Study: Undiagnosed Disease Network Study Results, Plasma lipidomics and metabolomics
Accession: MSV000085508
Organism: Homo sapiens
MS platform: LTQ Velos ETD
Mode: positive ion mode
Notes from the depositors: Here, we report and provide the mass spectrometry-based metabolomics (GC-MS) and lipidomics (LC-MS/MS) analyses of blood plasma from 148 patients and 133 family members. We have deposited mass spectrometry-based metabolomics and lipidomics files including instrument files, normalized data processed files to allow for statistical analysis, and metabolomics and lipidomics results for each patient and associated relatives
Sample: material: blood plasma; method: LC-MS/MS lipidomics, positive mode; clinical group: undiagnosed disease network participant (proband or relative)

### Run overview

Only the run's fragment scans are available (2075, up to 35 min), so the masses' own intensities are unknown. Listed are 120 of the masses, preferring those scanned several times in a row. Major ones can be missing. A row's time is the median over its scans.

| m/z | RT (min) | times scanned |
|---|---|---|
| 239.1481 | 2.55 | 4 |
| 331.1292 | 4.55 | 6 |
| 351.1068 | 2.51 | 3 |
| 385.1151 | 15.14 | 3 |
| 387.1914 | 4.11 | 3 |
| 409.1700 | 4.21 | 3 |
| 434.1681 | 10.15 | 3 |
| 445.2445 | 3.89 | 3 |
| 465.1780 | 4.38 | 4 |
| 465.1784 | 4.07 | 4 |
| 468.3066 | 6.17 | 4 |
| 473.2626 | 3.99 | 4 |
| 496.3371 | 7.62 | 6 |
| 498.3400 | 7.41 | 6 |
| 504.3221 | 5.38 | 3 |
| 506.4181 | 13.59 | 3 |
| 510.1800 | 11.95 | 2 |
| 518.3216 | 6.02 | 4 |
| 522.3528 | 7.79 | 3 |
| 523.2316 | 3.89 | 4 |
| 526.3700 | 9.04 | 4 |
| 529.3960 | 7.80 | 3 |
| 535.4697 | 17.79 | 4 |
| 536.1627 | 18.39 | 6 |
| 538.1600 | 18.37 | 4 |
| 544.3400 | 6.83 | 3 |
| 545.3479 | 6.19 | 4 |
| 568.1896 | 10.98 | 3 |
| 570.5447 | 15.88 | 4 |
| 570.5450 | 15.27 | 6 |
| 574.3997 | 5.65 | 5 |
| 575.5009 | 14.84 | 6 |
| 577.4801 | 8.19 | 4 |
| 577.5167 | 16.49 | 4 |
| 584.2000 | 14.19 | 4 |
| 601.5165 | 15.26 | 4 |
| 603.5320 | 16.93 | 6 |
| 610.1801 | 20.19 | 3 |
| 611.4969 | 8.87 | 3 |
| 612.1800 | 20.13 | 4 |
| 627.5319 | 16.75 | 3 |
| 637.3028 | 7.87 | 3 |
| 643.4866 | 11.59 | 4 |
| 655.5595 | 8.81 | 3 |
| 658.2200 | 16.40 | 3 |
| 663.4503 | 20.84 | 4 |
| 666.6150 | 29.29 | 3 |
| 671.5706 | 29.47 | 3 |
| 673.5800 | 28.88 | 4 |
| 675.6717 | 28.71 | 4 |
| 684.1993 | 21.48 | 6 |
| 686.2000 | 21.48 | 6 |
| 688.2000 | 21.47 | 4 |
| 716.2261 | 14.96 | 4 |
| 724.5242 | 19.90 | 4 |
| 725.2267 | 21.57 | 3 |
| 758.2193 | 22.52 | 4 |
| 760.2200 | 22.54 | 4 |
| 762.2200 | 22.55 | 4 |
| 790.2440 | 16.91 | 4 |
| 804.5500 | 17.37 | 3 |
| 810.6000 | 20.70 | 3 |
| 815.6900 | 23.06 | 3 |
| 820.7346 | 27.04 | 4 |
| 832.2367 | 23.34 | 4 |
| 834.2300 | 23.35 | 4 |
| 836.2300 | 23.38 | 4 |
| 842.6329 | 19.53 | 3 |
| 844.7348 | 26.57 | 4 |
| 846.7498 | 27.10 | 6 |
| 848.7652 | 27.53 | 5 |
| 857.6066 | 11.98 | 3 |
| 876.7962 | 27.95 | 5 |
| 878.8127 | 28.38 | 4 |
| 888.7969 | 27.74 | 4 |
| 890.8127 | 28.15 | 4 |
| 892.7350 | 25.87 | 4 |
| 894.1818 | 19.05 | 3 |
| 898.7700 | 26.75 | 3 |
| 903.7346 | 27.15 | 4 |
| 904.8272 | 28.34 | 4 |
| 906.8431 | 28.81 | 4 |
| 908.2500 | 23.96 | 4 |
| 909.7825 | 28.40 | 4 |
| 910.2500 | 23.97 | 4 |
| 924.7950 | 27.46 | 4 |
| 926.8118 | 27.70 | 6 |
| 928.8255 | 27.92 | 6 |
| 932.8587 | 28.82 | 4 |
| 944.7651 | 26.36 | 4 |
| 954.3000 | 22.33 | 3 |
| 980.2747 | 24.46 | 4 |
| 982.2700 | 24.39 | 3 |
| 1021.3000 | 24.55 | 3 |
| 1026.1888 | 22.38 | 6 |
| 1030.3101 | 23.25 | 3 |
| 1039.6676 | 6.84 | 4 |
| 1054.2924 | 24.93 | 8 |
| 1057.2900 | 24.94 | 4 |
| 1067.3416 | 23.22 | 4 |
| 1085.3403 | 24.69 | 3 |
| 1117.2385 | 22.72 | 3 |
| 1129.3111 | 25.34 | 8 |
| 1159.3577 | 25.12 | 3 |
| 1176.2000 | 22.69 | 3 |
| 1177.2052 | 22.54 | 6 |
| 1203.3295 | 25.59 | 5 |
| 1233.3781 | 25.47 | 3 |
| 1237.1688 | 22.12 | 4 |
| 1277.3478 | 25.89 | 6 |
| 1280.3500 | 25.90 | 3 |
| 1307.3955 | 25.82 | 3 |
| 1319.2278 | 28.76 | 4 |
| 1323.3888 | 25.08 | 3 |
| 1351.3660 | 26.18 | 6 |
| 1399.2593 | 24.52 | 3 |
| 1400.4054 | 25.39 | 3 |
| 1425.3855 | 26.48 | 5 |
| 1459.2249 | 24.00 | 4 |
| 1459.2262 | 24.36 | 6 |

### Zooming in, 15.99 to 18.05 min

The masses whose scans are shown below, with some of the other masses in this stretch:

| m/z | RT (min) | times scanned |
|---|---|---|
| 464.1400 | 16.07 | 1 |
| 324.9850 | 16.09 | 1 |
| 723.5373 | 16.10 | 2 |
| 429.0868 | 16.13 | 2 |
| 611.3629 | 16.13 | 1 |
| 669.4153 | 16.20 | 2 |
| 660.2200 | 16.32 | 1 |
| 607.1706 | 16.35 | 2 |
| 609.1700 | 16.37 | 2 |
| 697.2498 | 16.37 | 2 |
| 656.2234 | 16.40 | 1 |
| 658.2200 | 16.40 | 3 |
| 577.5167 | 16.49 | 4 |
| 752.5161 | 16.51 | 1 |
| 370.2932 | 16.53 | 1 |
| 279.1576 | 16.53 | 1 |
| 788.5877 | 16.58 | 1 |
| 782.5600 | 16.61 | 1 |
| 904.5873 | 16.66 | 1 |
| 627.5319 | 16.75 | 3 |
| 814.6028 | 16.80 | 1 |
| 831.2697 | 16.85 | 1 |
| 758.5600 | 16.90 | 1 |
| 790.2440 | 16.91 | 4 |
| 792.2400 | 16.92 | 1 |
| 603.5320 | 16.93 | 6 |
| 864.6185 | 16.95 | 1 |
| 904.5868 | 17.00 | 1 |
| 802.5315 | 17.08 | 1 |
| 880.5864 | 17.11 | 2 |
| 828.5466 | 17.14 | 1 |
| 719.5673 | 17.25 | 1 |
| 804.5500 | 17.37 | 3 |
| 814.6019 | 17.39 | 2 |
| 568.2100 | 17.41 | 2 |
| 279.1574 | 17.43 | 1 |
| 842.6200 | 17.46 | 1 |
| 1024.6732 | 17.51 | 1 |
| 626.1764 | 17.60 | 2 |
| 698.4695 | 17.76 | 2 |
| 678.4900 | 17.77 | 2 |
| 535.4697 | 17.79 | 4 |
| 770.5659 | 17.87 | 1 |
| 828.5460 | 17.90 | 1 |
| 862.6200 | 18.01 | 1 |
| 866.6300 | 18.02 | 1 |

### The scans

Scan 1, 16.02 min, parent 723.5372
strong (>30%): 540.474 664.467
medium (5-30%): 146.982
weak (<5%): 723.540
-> A weak lead: SM 34:2;O2, C39H77N2O6P, [M+Na]+. (p = 0.55).
Annotated peaks: 723.540: precursor | 664.467: C36H68NNaO6P+ (C3H9N lost) | 146.982: C2H5NaO4P+

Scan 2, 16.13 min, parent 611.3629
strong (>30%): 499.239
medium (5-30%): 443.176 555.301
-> Tentative composition C40H52O3P+. (p = 0.66). Likely class: Benzene and substituted derivatives.
Candidates for C40H51O3P [M+H]+, with the chance of each: CC(C)(C)c1ccc(OP(Oc2ccc(-c3ccccc3)cc2)Oc2ccc(C(C)(C)C)cc2C(C)(C)C)c(C(C)(C)C)c1 (in silico): 0.10 | something else: 0.90
Annotated peaks: 555.301: C36H44O3P+ (C4H8 lost) | 499.239: C32H36O3P+ | 443.176: C28H28O3P+

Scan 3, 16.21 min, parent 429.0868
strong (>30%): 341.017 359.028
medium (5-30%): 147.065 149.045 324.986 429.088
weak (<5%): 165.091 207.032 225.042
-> Reads as siloxane background ion. (p = 0.95)

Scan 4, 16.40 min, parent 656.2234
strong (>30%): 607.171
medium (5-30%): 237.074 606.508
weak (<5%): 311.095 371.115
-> Candidate ion formulas, none certain: C40H34NO8+ 0.22.

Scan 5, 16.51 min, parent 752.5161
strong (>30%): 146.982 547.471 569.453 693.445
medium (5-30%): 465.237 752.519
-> Ion C40H76NNaO8P+, likely [M+Na]+ of C40H76NO8P; structure open. (p = 0.99). Likely class: Glycerophospholipids.
Annotated peaks: 752.519: precursor | 693.445: C37H67NaO8P+ (C3H9N lost) | 547.471: C35H63O4+ | 465.237: C23H39NaO6P+ | 146.982: C2H5NaO4P+

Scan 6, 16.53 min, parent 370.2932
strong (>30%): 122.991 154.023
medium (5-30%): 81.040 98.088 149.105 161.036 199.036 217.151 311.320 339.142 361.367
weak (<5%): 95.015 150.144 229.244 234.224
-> Tentative composition C21H40NO4+. Much of the strong signal is not assigned to this ion.

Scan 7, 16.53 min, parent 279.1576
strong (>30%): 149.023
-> Tentatively Dibutyl phthalate, CCCCOC(=O)c1ccccc1C(=O)OCCCC or a related isomer (C16H22O4, [M+H]+). (p = 0.52). Likely class: Benzene and substituted derivatives.
Annotated peaks: 149.023: C8H5O3+

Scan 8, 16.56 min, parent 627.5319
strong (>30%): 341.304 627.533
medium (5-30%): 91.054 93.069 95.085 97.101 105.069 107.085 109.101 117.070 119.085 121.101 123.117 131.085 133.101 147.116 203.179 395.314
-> Tentative composition C41H71O4+.
Annotated peaks: 627.533: precursor | 395.314: C24H43O4+ | 341.304: C21H41O3+ | 203.179: C15H23+ | 147.116: C11H15+ | 133.101: C10H13+ | 131.085: C10H11+ | 123.117: C9H15+ | 121.101: C9H13+ | 119.085: C9H11+ | 117.070: C9H9+ | 109.101: C8H13+ | 107.085: C8H11+ | 105.069: C8H9+ | 97.101: C7H13+ | 95.085: C7H11+ | 93.069: C7H9+ | 91.054: C7H7+

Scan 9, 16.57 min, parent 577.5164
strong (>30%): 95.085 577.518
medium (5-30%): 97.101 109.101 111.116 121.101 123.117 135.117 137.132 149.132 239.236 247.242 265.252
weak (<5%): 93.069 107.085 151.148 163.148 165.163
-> Composition C37H69O4+; not identified further. (p = 1.00).
Annotated peaks: 577.518: precursor | 265.252: C18H33O+ | 247.242: C18H31+ | 239.236: C16H31O+ | 165.163: C12H21+ | 163.148: C12H19+ | 151.148: C11H19+ | 149.132: C11H17+ | 137.132: C10H17+ | 135.117: C10H15+ | 123.117: C9H15+ | 121.101: C9H13+ | 111.116: C8H15+ | 109.101: C8H13+ | 107.085: C8H11+ | 97.101: C7H13+ | 95.085: C7H11+ | 93.069: C7H9+

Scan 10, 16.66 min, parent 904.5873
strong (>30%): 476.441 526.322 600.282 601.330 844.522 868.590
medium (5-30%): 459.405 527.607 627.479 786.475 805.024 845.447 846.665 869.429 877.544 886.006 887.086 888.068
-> Tentative composition C47H87NO13P+. A better scan would help confirm this.

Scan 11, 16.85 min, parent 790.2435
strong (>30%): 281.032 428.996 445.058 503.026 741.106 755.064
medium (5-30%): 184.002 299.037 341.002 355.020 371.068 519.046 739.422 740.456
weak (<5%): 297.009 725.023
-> Reads as siloxane background ion. A better scan would help confirm this. (p = 0.93)

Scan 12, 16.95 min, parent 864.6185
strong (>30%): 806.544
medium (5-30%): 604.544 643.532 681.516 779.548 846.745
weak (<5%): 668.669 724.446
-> Tentative composition C46H90NO11S+. A better scan would help confirm this. (p = 0.72).
Annotated peaks: 806.544: C42H80NO11S+ (C4H10 lost) | 779.548: C45H79O8S+ | 681.516: C36H73O11+ | 643.532: C38H75O5S+ | 604.544: C39H74NOS+

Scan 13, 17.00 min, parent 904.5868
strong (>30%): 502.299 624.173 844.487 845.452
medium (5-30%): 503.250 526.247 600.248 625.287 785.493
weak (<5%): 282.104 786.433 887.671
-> Tentative composition C47H87NO13P+. Much of the strong signal is not assigned to this ion.

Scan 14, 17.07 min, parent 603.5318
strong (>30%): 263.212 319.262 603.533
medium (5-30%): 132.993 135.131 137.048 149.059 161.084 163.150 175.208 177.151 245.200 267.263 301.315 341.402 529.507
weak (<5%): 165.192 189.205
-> Tentative composition C39H71O4+.

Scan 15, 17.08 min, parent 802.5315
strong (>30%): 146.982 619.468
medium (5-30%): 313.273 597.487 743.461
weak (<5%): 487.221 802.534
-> Ion C44H78NNaO8P+, likely [M+Na]+ of C44H78NO8P; structure open. (p = 0.99). Likely class: Glycerophospholipids.
Annotated peaks: 802.534: precursor | 743.461: C41H69NaO8P+ (C3H9N lost) | 597.487: C39H65O4+ | 487.221: C25H37NaO6P+ | 313.273: C19H37O3+ | 146.982: C2H5NaO4P+

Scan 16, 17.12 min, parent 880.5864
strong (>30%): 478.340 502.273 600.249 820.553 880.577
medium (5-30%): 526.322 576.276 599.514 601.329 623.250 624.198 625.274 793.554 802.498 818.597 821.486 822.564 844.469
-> Tentative composition C45H87NO13P+. A better scan would help confirm this.

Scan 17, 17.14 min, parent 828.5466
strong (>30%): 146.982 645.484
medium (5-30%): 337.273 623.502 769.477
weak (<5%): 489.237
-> Ion C46H80NNaO8P+, likely [M+Na]+ of C46H80NO8P; structure open. (p = 0.99). Likely class: Glycerophospholipids.
Annotated peaks: 769.477: C43H71NaO8P+ (C3H9N lost) | 337.273: C21H37O3+ | 146.982: C2H5NaO4P+

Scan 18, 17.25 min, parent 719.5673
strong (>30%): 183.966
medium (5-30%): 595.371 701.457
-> Tentative composition C39H80N2O7P+. A better scan would help confirm this.

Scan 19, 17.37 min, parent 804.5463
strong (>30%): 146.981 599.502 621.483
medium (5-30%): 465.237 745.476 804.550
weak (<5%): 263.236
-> Ion C44H80NNaO8P+, likely [M+Na]+ of C44H80NO8P; structure open. (p = 0.94). Likely class: Glycerophospholipids.
Annotated peaks: 804.550: precursor | 745.476: C41H71NaO8P+ (C3H9N lost) | 599.502: C39H67O4+ | 146.981: C2H5NaO4P+

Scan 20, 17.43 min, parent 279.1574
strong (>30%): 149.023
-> Ion C16H23O4+, likely [M+H]+ of C16H22O4; structure open. (p = 0.88).
Candidates for C16H22O4 [M+H]+, with the chance of each: Dibutyl phthalate, CCCCOC(=O)c1ccccc1C(=O)OCCCC: 0.29 | Octyl hydrogen phthalate, CCCCCCCCOC(=O)c1ccccc1C(=O)O: 0.07 | Diisobutyl phthalate, CC(C)COC(=O)c1ccccc1C(=O)OCC(C)C: 0.06 | something else: 0.58
Annotated peaks: 149.023: C8H5O3+

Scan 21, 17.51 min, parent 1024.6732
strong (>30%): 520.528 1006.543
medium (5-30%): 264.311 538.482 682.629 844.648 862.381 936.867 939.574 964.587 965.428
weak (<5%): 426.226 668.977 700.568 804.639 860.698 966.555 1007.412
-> Tentative composition C52H98NO18+. A better scan would help confirm this. Much of the strong signal is not assigned to this ion.

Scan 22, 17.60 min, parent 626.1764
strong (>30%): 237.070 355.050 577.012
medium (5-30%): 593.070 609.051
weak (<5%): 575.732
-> Reads as siloxane background ion. A better scan would help confirm this. (p = 0.93)

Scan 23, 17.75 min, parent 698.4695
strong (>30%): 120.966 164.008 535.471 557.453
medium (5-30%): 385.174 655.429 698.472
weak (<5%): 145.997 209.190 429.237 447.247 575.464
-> Ion C36H70NNaO8P+, likely [M+Na]+ of C36H70NO8P; structure open. (p = 0.99). Likely class: Glycerophospholipids.
Annotated peaks: 698.472: precursor | 655.429: C34H65NaO8P+ (C2H5N lost) | 575.464: C34H64NaO5+ | 557.453: C34H62NaO4+ | 535.471: C34H63O4+ | 385.174: C17H31NaO6P+ | 164.008: C2H8NNaO4P+ | 145.997: C2H6NNaO3P+

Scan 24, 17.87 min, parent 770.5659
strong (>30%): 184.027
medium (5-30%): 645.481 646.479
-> Tentative composition C43H81NO8P+. A better scan would help confirm this.

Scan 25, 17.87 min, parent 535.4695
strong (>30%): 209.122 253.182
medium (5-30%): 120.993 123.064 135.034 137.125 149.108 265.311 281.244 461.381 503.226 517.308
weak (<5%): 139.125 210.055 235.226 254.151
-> Composition C34H63O4+; not identified further. A better scan would help confirm this.

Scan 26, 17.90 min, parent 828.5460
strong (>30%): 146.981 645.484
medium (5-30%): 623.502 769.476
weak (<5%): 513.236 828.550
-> Ion C46H80NNaO8P+, likely [M+Na]+ of C46H80NO8P; structure open. (p = 0.98).
Annotated peaks: 828.550: precursor | 769.476: C43H71NaO8P+ (C3H9N lost) | 146.981: C2H5NaO4P+

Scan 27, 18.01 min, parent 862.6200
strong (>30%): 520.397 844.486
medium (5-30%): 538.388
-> Composition C46H88NO13+; not identified further. A better scan would help confirm this. Much of the strong signal is not assigned to this ion.

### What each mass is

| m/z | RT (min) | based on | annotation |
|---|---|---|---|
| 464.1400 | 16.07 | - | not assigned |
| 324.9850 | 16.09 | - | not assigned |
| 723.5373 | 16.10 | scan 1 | tentatively SM 34:2;O2, C39H77N2O6P [M+Na]+ |
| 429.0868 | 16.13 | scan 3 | probably a siloxane background ion |
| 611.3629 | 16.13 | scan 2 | tentatively C40H52O3P+ |
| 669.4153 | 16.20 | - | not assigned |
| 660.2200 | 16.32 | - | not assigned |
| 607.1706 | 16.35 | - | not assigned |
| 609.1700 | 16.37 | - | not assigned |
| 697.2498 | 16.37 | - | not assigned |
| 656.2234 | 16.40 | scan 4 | not assigned |
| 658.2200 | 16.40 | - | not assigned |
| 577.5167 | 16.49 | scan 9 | C37H69O4+ |
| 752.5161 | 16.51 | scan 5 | probably C40H76NO8P [M+Na]+ |
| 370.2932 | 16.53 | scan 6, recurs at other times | tentatively C21H40NO4+ (the spectrum may be mixed) (perhaps background, or a peak's tail) |
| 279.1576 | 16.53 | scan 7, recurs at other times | tentatively Dibutyl phthalate or an isomer, C16H22O4 [M+H]+, usually a lab contaminant (perhaps background, or a peak's tail) |
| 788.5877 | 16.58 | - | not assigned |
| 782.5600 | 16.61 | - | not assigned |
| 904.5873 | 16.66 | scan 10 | tentatively C47H87NO13P+ |
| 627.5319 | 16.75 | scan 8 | tentatively C41H71O4+ |
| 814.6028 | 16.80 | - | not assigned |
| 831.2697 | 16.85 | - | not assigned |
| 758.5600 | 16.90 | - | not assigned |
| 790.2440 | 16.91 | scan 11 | probably a siloxane background ion |
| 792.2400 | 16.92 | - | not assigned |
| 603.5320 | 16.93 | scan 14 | tentatively C39H71O4+ |
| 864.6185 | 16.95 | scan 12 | tentatively C46H90NO11S+ |
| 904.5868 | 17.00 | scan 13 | tentatively C47H87NO13P+ (the spectrum may be mixed) |
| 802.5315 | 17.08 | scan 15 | probably C44H78NO8P [M+Na]+ |
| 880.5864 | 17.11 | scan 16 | tentatively C45H87NO13P+ |
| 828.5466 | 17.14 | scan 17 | probably C46H80NO8P [M+Na]+ |
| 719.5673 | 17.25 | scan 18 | tentatively C39H80N2O7P+ |
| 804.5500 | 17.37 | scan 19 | probably C44H80NO8P [M+Na]+ |
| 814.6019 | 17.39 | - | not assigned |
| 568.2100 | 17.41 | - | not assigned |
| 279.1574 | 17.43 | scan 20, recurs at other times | probably C16H22O4 [M+H]+ (perhaps background, or a peak's tail) |
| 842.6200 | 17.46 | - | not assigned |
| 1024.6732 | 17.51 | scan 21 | tentatively C52H98NO18+ (the spectrum may be mixed) |
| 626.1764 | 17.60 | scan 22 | probably a siloxane background ion |
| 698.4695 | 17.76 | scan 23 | probably C36H70NO8P [M+Na]+ |
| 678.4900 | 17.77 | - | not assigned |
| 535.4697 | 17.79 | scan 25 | probably C34H63O4+ |
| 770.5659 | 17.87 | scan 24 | tentatively C43H81NO8P+ |
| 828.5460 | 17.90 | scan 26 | probably C46H80NO8P [M+Na]+ |
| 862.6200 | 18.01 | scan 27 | probably C46H88NO13+ (the spectrum may be mixed) |
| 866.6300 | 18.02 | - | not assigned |